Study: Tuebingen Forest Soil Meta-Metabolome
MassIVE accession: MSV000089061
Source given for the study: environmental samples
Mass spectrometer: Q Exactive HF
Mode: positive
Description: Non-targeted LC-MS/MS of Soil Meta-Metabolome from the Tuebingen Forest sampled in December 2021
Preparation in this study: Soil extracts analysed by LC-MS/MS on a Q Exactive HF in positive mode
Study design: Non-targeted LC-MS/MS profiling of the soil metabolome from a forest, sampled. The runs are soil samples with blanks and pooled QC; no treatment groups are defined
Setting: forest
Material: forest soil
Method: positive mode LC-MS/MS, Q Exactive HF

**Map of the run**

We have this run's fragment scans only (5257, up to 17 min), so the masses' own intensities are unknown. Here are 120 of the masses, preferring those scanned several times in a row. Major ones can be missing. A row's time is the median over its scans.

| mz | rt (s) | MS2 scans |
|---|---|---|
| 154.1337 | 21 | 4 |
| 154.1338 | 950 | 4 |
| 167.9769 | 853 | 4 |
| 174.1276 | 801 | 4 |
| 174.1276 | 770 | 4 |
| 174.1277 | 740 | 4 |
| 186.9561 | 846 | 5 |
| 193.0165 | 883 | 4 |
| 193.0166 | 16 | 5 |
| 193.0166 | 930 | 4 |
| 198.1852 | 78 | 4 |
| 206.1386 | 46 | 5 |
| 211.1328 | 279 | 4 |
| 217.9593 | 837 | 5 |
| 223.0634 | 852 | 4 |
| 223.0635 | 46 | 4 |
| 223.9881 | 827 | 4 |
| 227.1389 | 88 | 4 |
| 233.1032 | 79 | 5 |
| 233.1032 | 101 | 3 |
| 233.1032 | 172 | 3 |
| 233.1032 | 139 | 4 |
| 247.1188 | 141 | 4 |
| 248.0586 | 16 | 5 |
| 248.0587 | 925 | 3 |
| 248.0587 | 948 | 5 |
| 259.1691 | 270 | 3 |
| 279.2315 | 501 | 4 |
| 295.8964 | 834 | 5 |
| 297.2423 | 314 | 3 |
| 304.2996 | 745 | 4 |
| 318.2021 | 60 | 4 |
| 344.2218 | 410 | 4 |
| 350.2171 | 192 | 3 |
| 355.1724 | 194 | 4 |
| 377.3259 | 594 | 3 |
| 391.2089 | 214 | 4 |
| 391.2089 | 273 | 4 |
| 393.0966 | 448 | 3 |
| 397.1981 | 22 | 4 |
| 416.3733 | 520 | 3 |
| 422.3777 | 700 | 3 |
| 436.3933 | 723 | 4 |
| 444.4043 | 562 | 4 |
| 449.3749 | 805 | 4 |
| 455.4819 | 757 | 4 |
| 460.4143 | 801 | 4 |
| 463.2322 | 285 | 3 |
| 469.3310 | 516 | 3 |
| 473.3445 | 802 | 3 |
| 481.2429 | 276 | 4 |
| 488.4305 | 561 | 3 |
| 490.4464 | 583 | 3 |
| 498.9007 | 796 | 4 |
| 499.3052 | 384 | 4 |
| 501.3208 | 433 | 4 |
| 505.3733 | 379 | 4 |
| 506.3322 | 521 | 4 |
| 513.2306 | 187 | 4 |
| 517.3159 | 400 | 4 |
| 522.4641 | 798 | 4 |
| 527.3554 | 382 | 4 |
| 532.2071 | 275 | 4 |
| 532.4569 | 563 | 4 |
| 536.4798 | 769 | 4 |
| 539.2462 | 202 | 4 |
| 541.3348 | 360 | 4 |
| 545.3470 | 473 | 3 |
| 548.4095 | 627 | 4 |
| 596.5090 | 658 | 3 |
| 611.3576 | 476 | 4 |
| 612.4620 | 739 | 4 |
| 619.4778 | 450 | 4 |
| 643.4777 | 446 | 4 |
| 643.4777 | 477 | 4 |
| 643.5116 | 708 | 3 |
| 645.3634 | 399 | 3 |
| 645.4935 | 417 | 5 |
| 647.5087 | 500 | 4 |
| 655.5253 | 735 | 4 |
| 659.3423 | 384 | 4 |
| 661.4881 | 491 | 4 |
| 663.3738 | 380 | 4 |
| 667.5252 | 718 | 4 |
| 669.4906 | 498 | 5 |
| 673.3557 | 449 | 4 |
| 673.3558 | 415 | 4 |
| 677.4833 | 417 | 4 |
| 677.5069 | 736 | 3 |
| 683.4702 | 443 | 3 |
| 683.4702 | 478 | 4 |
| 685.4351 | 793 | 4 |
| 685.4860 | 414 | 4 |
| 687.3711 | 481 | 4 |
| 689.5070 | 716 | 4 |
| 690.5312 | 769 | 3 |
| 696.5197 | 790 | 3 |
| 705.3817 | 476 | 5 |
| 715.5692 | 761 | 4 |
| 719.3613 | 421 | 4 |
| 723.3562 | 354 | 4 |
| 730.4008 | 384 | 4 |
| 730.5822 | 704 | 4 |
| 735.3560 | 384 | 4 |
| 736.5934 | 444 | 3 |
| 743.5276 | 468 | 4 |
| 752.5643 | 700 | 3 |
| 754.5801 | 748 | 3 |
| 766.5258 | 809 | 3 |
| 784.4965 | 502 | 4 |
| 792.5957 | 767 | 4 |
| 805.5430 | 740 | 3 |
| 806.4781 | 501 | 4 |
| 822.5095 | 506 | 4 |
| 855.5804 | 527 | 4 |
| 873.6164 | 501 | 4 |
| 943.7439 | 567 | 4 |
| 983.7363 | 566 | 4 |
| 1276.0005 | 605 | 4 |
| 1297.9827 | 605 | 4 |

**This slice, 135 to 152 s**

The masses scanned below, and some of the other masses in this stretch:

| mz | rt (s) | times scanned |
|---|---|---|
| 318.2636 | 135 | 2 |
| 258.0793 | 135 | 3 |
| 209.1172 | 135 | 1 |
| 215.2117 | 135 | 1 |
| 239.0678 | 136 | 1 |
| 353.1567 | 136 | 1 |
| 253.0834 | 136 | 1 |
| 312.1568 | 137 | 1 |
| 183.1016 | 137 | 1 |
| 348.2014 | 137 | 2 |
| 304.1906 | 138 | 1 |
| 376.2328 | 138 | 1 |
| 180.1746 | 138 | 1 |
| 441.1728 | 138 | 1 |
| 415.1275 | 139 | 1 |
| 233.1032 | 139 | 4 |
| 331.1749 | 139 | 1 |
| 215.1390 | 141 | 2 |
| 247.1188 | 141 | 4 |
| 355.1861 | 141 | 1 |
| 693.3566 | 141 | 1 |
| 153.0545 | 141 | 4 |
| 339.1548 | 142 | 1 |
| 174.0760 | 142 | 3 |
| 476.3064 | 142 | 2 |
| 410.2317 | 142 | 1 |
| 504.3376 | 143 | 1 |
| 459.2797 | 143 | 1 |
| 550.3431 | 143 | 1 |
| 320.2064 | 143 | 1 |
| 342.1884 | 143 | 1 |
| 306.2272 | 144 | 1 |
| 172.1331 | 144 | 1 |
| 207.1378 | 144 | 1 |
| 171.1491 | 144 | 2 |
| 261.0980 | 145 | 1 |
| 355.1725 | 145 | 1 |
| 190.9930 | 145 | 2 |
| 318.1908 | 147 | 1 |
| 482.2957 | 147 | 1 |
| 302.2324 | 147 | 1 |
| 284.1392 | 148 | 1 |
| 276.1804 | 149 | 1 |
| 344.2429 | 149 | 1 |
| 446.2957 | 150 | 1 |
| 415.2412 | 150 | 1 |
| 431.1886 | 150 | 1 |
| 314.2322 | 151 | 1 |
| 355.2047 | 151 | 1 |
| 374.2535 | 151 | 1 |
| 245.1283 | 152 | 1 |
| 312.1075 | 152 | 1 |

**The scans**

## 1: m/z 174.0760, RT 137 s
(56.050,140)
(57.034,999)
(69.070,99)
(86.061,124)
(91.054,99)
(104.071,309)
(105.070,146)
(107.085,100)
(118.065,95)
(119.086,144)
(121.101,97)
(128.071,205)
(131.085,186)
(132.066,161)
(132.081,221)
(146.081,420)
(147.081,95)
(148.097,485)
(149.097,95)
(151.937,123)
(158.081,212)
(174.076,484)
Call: The ion is C7H12NO4+.

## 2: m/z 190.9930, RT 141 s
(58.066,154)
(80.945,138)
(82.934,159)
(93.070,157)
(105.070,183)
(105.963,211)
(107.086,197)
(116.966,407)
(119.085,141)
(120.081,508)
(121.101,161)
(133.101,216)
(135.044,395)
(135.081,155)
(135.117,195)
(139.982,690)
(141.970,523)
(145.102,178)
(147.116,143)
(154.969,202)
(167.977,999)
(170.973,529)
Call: Reads as inorganic or metal-containing ion.

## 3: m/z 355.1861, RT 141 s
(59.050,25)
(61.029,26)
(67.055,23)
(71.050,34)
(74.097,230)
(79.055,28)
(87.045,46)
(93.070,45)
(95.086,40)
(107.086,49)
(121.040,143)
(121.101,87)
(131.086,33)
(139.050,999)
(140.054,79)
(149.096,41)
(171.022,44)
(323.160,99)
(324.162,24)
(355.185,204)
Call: Best ion formula, uncertain: C17H27N2O6+.

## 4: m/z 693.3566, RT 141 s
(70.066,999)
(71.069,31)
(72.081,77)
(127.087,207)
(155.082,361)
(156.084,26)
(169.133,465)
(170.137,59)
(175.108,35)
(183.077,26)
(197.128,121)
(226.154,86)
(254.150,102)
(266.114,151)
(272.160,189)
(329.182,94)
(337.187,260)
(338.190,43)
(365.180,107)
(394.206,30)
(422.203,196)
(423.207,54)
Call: Likely formula C31H48N8O10 ([M+H]+, ion C31H49N8O10+).
Chance of each structure for C31H48N8O10 [M+H]+: CC(C)C(NC(=O)C1CCCN1C(=O)CNC(=O)C1CCC(=O)N1)C(=O)NCC(=O)N1CCCC1C(=O)NC(C(=O)NCC(=O)O)C(C)C (in silico) 0.14; none of these 0.86

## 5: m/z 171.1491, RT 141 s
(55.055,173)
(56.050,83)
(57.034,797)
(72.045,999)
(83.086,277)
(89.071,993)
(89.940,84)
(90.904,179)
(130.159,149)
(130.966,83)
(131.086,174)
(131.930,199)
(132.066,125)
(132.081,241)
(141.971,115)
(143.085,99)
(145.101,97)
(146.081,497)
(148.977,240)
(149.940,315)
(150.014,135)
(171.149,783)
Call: Likely formula C9H18N2O ([M+H]+, ion C9H19N2O+).

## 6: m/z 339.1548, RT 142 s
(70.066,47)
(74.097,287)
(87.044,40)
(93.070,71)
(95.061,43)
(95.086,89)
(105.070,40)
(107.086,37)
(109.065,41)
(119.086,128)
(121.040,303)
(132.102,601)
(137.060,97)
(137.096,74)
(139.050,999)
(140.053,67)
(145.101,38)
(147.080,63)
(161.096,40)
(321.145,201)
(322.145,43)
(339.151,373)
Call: Likely formula C16H22N2O6 ([M+H]+, ion C16H23N2O6+).

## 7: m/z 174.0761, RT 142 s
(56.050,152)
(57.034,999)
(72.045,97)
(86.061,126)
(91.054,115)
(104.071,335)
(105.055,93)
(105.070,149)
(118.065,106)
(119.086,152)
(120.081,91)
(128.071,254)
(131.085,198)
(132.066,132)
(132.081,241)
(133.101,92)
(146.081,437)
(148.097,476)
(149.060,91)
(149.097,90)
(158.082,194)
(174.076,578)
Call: The ion is C7H12NO4+.

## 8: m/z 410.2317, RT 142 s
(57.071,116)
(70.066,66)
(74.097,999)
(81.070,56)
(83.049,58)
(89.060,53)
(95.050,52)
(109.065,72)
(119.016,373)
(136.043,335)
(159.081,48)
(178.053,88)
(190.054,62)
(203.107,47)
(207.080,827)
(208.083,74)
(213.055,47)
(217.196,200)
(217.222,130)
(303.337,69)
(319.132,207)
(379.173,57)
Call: Small ions: 109.065 C7H9O+, 95.050 C6H7O+, 89.060 C4H9O2+, 83.049 C5H7O+, 81.070 C6H9+.

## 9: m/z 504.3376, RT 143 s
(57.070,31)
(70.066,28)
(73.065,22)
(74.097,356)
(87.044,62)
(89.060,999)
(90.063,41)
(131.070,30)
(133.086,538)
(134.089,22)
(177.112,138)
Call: The ion is C22H50NO11+. Class: Organooxygen compounds.

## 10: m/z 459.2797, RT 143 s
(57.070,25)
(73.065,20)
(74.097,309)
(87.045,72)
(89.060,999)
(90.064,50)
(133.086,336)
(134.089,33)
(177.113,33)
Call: [M+H]+ of C20H42O11, probably decaethylene glycol, OCCOCCOCCOCCOCCOCCOCCOCCOCCOCCO.
Chance of each structure for C20H42O11 [M+H]+: decaethylene glycol, OCCOCCOCCOCCOCCOCCOCCOCCOCCOCCO 0.89; none of these 0.11

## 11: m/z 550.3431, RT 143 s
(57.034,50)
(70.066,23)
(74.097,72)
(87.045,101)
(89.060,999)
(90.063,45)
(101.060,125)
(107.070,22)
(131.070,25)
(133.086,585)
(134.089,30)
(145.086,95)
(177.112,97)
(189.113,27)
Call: [M+NH4]+ of C23H48O13; a weak lead is OCCOCCOCCOCC(COCCOCCO)(COCCOCCO)COCCOCCO or something close to it.

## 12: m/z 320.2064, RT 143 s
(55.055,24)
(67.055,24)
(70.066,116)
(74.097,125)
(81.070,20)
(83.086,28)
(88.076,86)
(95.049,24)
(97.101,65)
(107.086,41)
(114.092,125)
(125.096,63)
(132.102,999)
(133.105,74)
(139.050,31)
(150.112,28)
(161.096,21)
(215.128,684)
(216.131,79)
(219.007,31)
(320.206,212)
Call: Likely formula C15H29NO6 ([M+H]+, ion C15H30NO6+).
Chance of each structure for C15H29NO6 [M+H]+: O=C(O)CCCCCCCC(=O)OCCN(CCO)CCO (in silico) 0.13; none of these 0.87

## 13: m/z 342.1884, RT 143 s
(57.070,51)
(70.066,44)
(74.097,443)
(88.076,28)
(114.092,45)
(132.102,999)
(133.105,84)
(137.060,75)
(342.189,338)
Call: Comes out with scan 12, and together they fit one molecule, C15H29NO6, as [M+H]+ there and [M+Na]+ here. So this ion is probably C15H29NNaO6+.

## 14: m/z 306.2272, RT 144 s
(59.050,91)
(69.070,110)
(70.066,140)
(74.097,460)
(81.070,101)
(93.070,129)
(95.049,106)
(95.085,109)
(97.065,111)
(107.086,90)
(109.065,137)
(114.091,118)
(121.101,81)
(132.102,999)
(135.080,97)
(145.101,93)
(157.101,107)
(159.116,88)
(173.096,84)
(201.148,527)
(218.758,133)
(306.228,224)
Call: The ion is C15H32NO5+. This ion alone may not settle the call.

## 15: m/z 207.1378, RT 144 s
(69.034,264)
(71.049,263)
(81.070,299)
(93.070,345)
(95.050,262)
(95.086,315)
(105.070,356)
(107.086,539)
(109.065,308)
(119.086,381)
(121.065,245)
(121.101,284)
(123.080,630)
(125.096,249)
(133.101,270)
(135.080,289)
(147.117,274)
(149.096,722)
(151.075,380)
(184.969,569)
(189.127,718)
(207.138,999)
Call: The ion is C13H19O2+.

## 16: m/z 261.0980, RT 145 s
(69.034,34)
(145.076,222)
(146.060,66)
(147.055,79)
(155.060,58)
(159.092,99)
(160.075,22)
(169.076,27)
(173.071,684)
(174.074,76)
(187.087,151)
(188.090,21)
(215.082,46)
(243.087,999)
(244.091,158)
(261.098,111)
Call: Likely formula C12H12N4O3 ([M+H]+, ion C12H13N4O3+).

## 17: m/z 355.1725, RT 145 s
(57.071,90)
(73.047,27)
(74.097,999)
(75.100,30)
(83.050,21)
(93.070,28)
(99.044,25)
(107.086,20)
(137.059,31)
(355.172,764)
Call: Small ions: 74.097 C4H12N+.

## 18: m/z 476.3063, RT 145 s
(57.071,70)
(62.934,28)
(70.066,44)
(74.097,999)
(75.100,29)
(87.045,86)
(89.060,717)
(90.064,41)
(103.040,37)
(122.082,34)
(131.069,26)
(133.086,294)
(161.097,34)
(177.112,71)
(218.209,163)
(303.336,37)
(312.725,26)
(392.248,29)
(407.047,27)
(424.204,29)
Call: Elutes with scan 10, and the two masses fit one molecule, C20H42O11, as [M+H]+ there and [M+NH4]+ here. The ion is then C20H46NO11+.

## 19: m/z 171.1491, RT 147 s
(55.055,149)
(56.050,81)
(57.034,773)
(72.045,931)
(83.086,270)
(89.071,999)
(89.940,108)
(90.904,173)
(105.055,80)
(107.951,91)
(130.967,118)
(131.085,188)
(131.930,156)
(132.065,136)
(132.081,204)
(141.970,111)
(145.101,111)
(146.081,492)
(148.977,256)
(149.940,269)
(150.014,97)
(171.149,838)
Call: Likely formula C9H18N2O ([M+H]+, ion C9H19N2O+).

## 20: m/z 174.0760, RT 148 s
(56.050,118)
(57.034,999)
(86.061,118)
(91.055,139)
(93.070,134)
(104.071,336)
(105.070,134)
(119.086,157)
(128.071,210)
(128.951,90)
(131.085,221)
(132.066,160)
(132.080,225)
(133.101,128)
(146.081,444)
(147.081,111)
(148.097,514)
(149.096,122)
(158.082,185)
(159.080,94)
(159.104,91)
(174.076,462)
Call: The ion is C7H12NO4+.

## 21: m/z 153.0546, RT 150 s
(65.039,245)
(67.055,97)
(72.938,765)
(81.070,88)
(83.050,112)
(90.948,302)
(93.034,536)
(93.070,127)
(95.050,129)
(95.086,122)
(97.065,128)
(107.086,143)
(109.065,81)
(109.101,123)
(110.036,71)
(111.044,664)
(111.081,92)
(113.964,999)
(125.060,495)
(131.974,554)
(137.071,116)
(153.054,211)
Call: The ion is C8H9O3+. Some main peaks are unassigned, so the spectrum may be mixed.

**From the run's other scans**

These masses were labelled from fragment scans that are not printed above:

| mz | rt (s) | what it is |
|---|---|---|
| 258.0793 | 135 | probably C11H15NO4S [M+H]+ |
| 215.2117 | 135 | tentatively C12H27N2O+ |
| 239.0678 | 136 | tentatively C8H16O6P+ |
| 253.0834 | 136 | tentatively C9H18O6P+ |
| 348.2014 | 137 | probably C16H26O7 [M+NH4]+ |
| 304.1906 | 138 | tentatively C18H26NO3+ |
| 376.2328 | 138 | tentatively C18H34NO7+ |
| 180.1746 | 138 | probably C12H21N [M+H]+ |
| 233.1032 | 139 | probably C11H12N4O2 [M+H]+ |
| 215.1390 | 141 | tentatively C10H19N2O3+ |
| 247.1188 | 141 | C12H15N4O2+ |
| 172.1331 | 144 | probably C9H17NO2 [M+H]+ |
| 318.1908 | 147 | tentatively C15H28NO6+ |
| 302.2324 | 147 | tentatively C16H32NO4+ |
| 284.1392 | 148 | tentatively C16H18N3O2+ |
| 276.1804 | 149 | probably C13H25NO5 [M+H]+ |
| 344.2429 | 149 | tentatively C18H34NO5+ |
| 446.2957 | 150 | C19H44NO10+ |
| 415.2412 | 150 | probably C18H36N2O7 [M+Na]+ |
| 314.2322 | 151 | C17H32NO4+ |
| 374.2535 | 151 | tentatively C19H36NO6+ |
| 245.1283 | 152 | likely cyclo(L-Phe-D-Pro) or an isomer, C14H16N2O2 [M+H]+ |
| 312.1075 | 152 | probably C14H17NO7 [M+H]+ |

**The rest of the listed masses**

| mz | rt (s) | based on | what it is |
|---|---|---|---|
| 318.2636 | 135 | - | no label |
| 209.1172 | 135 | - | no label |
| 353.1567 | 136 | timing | probably [M+Na]+ of the molecule that gives 348.2014 (C16H26O7) |
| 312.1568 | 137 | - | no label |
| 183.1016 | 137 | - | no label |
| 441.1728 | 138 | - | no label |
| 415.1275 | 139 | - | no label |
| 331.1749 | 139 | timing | probably [M+H]+ of the molecule that gives 348.2014 (C16H26O7) |
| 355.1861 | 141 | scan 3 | tentatively C17H27N2O6+ |
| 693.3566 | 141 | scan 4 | probably C31H48N8O10 [M+H]+ |
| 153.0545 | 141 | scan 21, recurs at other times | probably C8H9O3+ (the spectrum may be mixed) (perhaps background, or a peak's tail) |
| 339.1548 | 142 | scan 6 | probably C16H22N2O6 [M+H]+ |
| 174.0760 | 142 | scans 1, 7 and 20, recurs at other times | C7H12NO4+ (perhaps background, or a peak's tail) |
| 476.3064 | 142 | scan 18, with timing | probably [M+NH4]+ of the molecule that gives 459.2797 (likely decaethylene glycol), usually a lab contaminant |
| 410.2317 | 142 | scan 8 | no label |
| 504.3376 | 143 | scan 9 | C22H50NO11+ |
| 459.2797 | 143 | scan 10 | likely decaethylene glycol, C20H42O11 [M+H]+, usually a lab contaminant |
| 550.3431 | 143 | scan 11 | tentatively OCCOCCOCCOCC(COCCOCCO)(COCCOCCO)COCCOCCO or an isomer, C23H48O13 [M+NH4]+, usually a lab contaminant |
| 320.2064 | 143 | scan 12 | probably C15H29NO6 [M+H]+ |
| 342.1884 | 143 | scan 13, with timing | probably [M+Na]+ of the molecule that gives 320.2064 (C15H29NO6) |
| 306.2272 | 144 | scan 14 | probably C15H32NO5+ |
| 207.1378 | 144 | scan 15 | C13H19O2+ |
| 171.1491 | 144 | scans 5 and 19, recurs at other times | probably C9H18N2O [M+H]+ (perhaps background, or a peak's tail) |
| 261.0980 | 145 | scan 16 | probably C12H12N4O3 [M+H]+ |
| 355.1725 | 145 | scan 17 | no label |
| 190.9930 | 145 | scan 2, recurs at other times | probably an inorganic or metal-containing ion (perhaps background, or a peak's tail) |
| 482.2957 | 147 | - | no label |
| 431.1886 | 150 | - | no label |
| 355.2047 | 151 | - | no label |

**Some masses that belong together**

- At 137 s, 3 masses probably come from one molecule, C16H26O7: 348.2014 [M+NH4]+, 331.1749 [M+H]+ and 353.1567 [M+Na]+.
- At 143 s, 2 masses probably come from one molecule, likely decaethylene glycol (C20H42O11), usually a lab contaminant: 459.2797 [M+H]+ and 476.3064 [M+NH4]+.
- At 143 s, 2 masses probably come from one molecule, C15H29NO6: 320.2064 [M+H]+ and 342.1884 [M+Na]+.